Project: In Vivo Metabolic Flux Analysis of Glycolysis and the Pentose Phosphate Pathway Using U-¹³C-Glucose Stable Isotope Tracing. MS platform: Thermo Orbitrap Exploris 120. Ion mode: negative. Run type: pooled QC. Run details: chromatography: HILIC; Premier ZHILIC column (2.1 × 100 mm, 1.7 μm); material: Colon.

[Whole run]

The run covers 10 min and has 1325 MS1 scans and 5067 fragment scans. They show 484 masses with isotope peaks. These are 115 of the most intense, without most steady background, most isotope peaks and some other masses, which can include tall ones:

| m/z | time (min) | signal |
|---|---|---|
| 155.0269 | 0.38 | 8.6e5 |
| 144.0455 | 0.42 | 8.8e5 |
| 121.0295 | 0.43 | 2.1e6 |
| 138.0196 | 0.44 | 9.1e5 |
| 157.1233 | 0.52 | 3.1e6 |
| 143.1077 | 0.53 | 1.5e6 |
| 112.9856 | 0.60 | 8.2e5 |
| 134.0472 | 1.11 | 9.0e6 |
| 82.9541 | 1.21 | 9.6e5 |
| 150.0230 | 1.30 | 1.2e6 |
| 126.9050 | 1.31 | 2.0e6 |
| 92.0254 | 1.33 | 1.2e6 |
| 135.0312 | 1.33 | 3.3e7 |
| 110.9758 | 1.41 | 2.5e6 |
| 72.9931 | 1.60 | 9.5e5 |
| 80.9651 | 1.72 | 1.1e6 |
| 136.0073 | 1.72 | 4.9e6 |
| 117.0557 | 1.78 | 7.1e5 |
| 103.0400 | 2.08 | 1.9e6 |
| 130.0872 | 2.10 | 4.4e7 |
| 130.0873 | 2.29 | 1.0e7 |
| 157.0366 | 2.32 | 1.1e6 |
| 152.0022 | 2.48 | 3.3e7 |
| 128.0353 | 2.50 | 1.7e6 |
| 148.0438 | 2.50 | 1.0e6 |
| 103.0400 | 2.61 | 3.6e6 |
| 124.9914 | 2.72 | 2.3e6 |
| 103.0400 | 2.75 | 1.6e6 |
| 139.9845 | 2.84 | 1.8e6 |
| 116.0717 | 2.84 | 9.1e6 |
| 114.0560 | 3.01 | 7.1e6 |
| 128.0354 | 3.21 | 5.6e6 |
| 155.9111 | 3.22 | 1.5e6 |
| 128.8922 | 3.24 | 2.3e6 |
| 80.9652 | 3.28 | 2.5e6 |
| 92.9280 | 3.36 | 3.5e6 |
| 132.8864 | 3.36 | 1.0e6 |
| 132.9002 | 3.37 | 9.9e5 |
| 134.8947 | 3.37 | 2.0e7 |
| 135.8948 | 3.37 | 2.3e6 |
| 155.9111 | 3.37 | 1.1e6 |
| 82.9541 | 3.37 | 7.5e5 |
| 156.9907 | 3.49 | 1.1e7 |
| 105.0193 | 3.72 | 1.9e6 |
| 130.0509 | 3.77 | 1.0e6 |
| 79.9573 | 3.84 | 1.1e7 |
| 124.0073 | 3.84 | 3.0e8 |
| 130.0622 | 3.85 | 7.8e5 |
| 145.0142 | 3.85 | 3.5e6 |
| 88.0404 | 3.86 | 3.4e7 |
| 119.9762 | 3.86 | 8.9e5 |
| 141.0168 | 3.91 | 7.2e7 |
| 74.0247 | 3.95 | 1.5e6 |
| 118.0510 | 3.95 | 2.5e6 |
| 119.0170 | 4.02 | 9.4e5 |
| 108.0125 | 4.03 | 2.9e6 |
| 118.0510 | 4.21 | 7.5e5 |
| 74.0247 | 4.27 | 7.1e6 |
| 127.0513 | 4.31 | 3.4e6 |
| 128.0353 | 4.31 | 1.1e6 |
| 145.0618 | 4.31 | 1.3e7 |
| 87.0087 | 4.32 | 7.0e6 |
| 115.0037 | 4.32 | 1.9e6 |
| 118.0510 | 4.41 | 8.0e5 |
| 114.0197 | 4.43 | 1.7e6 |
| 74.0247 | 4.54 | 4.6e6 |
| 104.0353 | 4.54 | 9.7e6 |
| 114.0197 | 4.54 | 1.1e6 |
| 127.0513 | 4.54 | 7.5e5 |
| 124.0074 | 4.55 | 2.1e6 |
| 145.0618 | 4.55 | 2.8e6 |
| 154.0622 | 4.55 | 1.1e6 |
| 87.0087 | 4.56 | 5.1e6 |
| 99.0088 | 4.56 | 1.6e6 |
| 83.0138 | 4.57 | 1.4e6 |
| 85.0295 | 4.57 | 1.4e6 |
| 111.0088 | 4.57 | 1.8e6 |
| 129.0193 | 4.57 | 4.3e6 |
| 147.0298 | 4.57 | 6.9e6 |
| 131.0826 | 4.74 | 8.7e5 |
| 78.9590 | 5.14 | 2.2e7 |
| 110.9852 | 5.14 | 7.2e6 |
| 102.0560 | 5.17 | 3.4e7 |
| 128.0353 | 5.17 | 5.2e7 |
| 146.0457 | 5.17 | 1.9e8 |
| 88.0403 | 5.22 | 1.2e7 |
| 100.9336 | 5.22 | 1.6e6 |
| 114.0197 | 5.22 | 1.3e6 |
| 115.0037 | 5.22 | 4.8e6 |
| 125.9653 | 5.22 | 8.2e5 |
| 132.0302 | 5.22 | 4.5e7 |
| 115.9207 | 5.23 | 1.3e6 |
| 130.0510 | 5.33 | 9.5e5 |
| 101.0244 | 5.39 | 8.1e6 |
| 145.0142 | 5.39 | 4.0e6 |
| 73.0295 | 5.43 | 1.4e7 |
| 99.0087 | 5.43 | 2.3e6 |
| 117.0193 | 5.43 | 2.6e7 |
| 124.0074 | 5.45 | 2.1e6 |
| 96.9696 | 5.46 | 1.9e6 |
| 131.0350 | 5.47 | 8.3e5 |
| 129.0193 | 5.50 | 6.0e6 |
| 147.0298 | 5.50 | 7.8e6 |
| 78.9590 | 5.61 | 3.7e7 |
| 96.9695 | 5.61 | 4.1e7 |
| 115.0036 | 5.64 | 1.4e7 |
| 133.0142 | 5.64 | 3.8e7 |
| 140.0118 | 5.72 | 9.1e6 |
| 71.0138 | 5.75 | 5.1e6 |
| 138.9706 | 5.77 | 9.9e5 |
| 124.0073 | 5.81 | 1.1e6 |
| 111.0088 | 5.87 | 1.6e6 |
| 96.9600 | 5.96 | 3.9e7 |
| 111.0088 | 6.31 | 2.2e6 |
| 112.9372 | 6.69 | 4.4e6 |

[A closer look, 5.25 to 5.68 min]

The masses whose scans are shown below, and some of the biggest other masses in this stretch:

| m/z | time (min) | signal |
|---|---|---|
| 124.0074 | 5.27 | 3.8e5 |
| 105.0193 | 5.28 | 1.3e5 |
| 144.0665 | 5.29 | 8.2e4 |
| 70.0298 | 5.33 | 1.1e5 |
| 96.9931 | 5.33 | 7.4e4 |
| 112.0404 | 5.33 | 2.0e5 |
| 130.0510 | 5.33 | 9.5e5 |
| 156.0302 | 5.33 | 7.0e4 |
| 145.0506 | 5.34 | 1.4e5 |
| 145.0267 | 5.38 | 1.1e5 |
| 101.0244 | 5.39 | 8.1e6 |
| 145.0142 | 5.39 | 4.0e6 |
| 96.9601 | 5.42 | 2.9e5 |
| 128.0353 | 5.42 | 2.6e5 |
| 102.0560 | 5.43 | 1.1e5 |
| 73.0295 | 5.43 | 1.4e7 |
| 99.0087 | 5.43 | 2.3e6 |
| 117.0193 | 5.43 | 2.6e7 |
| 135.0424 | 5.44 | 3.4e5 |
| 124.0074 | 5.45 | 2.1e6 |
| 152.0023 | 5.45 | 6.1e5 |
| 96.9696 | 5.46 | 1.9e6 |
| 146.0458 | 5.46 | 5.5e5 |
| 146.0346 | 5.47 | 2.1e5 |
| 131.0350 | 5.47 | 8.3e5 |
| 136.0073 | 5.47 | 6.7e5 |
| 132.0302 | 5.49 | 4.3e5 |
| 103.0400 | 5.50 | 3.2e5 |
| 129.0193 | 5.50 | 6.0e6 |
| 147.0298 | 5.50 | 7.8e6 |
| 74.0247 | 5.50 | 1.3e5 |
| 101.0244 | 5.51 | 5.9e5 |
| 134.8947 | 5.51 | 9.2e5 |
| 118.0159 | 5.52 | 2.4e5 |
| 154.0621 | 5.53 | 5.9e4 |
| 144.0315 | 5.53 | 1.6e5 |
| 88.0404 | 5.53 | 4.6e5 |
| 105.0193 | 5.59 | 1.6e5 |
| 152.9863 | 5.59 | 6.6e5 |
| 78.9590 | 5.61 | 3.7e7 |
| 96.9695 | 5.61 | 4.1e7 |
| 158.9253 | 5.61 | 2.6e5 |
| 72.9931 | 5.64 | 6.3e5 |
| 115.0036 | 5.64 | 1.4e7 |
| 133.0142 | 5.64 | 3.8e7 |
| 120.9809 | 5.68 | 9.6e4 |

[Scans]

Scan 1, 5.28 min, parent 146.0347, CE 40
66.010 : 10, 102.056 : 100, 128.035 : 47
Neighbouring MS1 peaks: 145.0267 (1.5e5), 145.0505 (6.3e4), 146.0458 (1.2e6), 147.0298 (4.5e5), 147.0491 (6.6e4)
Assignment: Unknown. The spectrum may be mixed.

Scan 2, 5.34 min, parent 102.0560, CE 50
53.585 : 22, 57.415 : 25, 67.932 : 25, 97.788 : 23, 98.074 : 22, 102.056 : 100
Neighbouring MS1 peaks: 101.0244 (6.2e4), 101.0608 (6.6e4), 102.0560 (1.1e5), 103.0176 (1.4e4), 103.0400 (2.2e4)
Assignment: Tentative composition C4H8NO2-. This scan alone may not settle the call. Much of the strong signal is not assigned to this ion.

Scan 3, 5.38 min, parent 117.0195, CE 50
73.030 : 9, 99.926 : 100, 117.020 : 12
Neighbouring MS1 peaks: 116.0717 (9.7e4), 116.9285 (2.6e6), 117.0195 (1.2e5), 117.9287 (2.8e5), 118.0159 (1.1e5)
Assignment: Ion formula C4H5O4-; adduct and structure open. The spectrum may be mixed.

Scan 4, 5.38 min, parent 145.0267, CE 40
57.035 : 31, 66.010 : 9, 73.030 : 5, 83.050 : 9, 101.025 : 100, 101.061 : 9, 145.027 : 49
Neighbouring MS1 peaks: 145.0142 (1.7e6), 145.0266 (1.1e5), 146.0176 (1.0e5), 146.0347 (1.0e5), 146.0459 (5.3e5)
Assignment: Tentative composition C5HN6-. This spectrum alone may not be enough to confirm it. Much of the strong signal is not assigned to this ion. The spectrum may be mixed.

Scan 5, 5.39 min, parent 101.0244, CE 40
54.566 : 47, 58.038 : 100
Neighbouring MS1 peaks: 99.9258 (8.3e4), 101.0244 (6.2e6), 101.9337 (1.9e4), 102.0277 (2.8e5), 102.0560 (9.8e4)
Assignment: Ion formula C4H5O3-; adduct and structure open. This scan alone may not settle the call. Much of the strong signal is not assigned to this ion.

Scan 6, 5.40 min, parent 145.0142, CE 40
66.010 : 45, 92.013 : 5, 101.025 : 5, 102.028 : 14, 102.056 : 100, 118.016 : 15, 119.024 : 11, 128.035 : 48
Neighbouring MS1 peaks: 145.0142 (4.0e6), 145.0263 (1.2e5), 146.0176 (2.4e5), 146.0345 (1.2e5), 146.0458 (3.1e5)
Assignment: Ion formula C5H5O5-; adduct and structure open. This scan alone may not settle the call. Much of the strong signal is not assigned to this ion.

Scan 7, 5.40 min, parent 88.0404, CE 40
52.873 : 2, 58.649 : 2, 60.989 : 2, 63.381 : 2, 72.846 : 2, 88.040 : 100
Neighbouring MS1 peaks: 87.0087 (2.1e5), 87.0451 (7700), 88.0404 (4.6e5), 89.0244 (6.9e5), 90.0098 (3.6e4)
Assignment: Ion formula C3H6NO2-; adduct and structure open. This scan alone may not settle the call.

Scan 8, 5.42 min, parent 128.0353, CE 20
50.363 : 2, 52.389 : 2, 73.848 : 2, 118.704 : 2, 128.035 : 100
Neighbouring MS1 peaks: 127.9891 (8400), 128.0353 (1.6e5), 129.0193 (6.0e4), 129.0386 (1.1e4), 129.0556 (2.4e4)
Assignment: Ion formula C5H6NO3-; adduct and structure open. This scan alone may not settle the call.

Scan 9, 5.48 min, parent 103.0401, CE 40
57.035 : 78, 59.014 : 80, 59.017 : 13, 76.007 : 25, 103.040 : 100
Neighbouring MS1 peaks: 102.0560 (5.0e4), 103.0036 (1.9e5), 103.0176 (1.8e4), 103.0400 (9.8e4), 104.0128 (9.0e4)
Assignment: Ion formula C4H7O3-; adduct and structure open. This scan alone may not settle the call. Estimated probability 0.98. The spectrum may be mixed.
Assigned peaks: 57.035 C3H5O- (loss of CH2O2); 59.014 C2H3O2- (loss of C2H4O); 103.040 C4H7O3- precursor

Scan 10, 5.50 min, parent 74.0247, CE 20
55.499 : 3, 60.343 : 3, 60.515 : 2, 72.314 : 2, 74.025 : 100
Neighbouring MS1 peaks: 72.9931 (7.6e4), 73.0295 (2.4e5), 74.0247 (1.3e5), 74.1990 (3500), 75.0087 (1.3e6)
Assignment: Ion formula C2H4NO2-; adduct and structure open. May be an in-source fragment.

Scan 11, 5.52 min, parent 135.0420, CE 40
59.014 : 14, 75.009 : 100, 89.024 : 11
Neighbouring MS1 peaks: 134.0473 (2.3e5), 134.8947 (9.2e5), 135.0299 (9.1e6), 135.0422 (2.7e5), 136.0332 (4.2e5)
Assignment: Tentative composition C4H3N6-. This spectrum alone may not be enough to confirm it. Much of the strong signal is not assigned to this ion. The spectrum may be mixed.

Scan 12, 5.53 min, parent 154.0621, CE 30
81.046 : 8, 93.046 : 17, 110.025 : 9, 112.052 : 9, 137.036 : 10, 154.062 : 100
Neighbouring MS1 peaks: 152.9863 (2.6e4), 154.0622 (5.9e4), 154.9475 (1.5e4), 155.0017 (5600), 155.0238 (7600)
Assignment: Ion formula C6H8N3O2-; adduct and structure open. Estimated probability 1.00. Likely class: Carboxylic acids and derivatives.
Assigned peaks: 81.046 C4H5N2- (loss of C2H3NO2); 93.046 C5H5N2- (loss of CH3NO2); 110.025 C5H4NO2- (loss of CH4N2); 112.052 C4H6N3O- (loss of C2H2O); 137.036 C6H5N2O2- (loss of NH3); 154.062 C6H8N3O2- precursor

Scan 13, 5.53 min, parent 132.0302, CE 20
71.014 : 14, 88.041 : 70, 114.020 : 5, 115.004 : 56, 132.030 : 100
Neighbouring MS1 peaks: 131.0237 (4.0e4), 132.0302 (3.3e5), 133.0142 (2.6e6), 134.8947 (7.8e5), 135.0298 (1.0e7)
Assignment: C4H7NO4, seen as [M-H]-; assigned to Aspartic acid, NC(CC(=O)O)C(=O)O. Estimated probability 0.95. Likely class: Carboxylic acids and derivatives.
Assigned peaks: 71.014 C3H3O2- (loss of CH3NO2); 88.041 C3H6NO2- (loss of CO2); 114.020 C4H4NO3- (loss of H2O); 115.004 C4H3O4- (loss of NH3); 132.030 C4H6NO4- precursor
Chance of each structure for C4H7NO4 [M-H]-: 0.95 Aspartic acid, NC(CC(=O)O)C(=O)O; 0.05 none of these

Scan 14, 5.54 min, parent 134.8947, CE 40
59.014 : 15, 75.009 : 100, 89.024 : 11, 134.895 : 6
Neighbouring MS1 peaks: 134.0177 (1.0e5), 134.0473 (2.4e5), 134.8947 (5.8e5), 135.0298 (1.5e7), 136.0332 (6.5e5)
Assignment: Not annotated. The spectrum may be mixed.

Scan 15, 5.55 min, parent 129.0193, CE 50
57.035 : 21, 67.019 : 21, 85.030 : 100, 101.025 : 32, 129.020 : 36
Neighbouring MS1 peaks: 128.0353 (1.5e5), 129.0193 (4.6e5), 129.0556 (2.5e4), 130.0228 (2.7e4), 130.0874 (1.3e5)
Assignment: Ion formula C5H5O4-; adduct and structure open. Estimated probability 1.00.
Assigned peaks: 57.035 C3H5O- (loss of C2O3); 67.019 C4H3O- (loss of CH2O3); 85.030 C4H5O2- (loss of CO2); 101.025 C4H5O3- (loss of CO); 129.020 C5H5O4- precursor

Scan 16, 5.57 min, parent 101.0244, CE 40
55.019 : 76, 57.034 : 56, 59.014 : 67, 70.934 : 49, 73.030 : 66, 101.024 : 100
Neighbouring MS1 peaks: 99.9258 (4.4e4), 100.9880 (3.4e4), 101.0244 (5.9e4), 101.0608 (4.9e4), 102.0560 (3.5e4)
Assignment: Ion formula C4H5O3-; adduct and structure open. Estimated probability 1.00.
Assigned peaks: 55.019 C3H3O- (loss of CH2O2); 57.034 C3H5O- (loss of CO2); 59.014 C2H3O2- (loss of C2H2O); 73.030 C3H5O2- (loss of CO); 101.024 C4H5O3- precursor

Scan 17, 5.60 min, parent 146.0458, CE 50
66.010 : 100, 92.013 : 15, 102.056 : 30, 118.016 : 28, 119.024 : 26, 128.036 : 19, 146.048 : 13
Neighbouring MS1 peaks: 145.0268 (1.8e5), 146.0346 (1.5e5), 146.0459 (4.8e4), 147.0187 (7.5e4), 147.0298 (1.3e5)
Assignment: Ion formula C5H8NO4-; adduct and structure open. The spectrum may be mixed.

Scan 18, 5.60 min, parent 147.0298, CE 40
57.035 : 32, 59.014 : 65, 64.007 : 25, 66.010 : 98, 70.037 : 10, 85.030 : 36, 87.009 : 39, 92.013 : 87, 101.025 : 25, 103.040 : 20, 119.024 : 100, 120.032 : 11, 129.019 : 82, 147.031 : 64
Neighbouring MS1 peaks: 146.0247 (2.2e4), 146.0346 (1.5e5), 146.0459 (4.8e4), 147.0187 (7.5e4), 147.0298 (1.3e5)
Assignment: Ion formula C5H7O5-; adduct and structure open.

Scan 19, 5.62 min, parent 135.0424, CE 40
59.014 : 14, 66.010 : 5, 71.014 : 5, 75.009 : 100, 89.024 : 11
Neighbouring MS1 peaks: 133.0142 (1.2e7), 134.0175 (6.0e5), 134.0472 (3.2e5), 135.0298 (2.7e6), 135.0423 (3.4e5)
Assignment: Tentative composition C4H3N6-. This spectrum alone may not be enough to confirm it. Much of the strong signal is not assigned to this ion. The spectrum may be mixed.

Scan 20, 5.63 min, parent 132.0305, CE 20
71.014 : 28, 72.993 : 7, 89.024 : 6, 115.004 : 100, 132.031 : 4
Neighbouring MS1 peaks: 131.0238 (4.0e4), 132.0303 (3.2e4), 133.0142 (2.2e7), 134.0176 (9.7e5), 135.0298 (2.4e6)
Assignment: Mass differences fit NH3 to 115.004. Small ions: 115.004 C4H3O4-, 89.024 C3H5O3-, 72.993 C2HO3-, 71.014 C3H3O2-.

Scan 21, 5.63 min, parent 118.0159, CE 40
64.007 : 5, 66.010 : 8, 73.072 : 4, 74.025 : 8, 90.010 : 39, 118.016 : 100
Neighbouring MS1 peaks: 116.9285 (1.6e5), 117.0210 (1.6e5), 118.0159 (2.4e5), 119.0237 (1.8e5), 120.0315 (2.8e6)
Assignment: Mass differences fit CO2 to 74.025. Small ions: 74.025 C2H4NO2-. Commonly read as 74.025 (glycinate), though other structures fit.

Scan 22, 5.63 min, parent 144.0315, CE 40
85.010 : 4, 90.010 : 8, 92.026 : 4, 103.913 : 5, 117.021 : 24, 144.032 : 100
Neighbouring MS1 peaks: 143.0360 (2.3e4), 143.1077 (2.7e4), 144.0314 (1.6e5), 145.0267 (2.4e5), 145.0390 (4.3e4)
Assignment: Ion formula C6H2N5-; adduct and structure open. Estimated probability 1.00.
Assigned peaks: 90.010 C4N3- (loss of C2H2N2); 144.032 C6H2N5- precursor

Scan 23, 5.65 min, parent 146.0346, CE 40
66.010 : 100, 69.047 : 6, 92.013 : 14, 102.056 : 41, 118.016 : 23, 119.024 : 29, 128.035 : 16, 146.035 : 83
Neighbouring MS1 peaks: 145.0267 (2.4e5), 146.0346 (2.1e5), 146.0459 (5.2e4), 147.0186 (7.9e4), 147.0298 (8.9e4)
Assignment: Tentative composition C7H4N3O-. Estimated probability 0.68.

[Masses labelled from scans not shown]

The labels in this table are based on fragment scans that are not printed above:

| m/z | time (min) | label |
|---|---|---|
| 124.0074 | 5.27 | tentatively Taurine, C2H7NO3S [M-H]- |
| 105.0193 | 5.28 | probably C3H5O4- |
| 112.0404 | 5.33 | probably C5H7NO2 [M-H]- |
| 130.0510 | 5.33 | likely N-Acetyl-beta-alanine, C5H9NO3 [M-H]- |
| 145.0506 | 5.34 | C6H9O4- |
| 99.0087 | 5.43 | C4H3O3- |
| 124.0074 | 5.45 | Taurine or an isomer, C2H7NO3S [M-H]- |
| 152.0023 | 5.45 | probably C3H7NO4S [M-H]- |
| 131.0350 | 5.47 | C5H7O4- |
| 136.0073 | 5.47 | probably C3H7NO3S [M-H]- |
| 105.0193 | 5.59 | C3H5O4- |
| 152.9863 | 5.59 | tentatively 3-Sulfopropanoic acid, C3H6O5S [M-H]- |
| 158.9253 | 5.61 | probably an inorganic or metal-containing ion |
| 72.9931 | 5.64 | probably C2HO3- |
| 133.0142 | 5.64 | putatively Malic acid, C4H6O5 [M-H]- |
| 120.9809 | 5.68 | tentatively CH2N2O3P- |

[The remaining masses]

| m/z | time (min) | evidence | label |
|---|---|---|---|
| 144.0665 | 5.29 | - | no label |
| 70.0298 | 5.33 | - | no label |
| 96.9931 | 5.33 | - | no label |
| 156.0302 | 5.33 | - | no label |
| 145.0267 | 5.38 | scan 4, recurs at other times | tentatively C5HN6- (the spectrum may be mixed) (perhaps background, or a peak's tail) |
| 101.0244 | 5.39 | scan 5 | probably C4H5O3- (the spectrum may be mixed) |
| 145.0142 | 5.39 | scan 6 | probably C5H5O5- (the spectrum may be mixed) |
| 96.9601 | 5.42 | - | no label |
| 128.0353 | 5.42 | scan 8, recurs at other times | probably C5H6NO3- (perhaps background, or a peak's tail) |
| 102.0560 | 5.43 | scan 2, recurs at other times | tentatively C4H8NO2- (the spectrum may be mixed) (perhaps background, or a peak's tail) |
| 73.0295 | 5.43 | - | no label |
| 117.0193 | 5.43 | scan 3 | probably C4H5O4- (the spectrum may be mixed) |
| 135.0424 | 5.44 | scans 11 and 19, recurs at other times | tentatively C4H3N6- (the spectrum may be mixed) (perhaps background, or a peak's tail) |
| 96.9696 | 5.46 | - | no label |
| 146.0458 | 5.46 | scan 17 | probably C5H8NO4- (the spectrum may be mixed) |
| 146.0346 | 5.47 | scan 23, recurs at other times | tentatively C7H4N3O- (perhaps background, or a peak's tail) |
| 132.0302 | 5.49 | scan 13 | Aspartic acid, C4H7NO4 [M-H]- |
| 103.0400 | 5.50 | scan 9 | probably C4H7O3- (the spectrum may be mixed) |
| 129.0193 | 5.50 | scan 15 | C5H5O4- |
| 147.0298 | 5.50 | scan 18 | probably C5H7O5- |
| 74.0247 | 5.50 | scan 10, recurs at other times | probably C2H4NO2- (perhaps background, or a peak's tail) |
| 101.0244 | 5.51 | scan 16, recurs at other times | C4H5O3- (perhaps background, or a peak's tail) |
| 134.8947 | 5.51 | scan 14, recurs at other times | no label (perhaps background, or a peak's tail) |
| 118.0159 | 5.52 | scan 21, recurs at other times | no label (perhaps background, or a peak's tail) |
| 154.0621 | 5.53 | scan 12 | C6H8N3O2- |
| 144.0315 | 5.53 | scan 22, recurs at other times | C6H2N5- (perhaps background, or a peak's tail) |
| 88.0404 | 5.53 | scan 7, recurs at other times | probably C3H6NO2- (perhaps background, or a peak's tail) |
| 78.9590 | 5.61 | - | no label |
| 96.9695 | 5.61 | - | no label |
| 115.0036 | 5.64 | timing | probably [M-H-H2O]- of the molecule that gives 133.0142 (putatively Malic acid) |

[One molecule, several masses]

- At 5.64 min, 2 masses probably come from one molecule, putatively Malic acid (C4H6O5): 133.0142 [M-H]- and 115.0036 [M-H-H2O]-.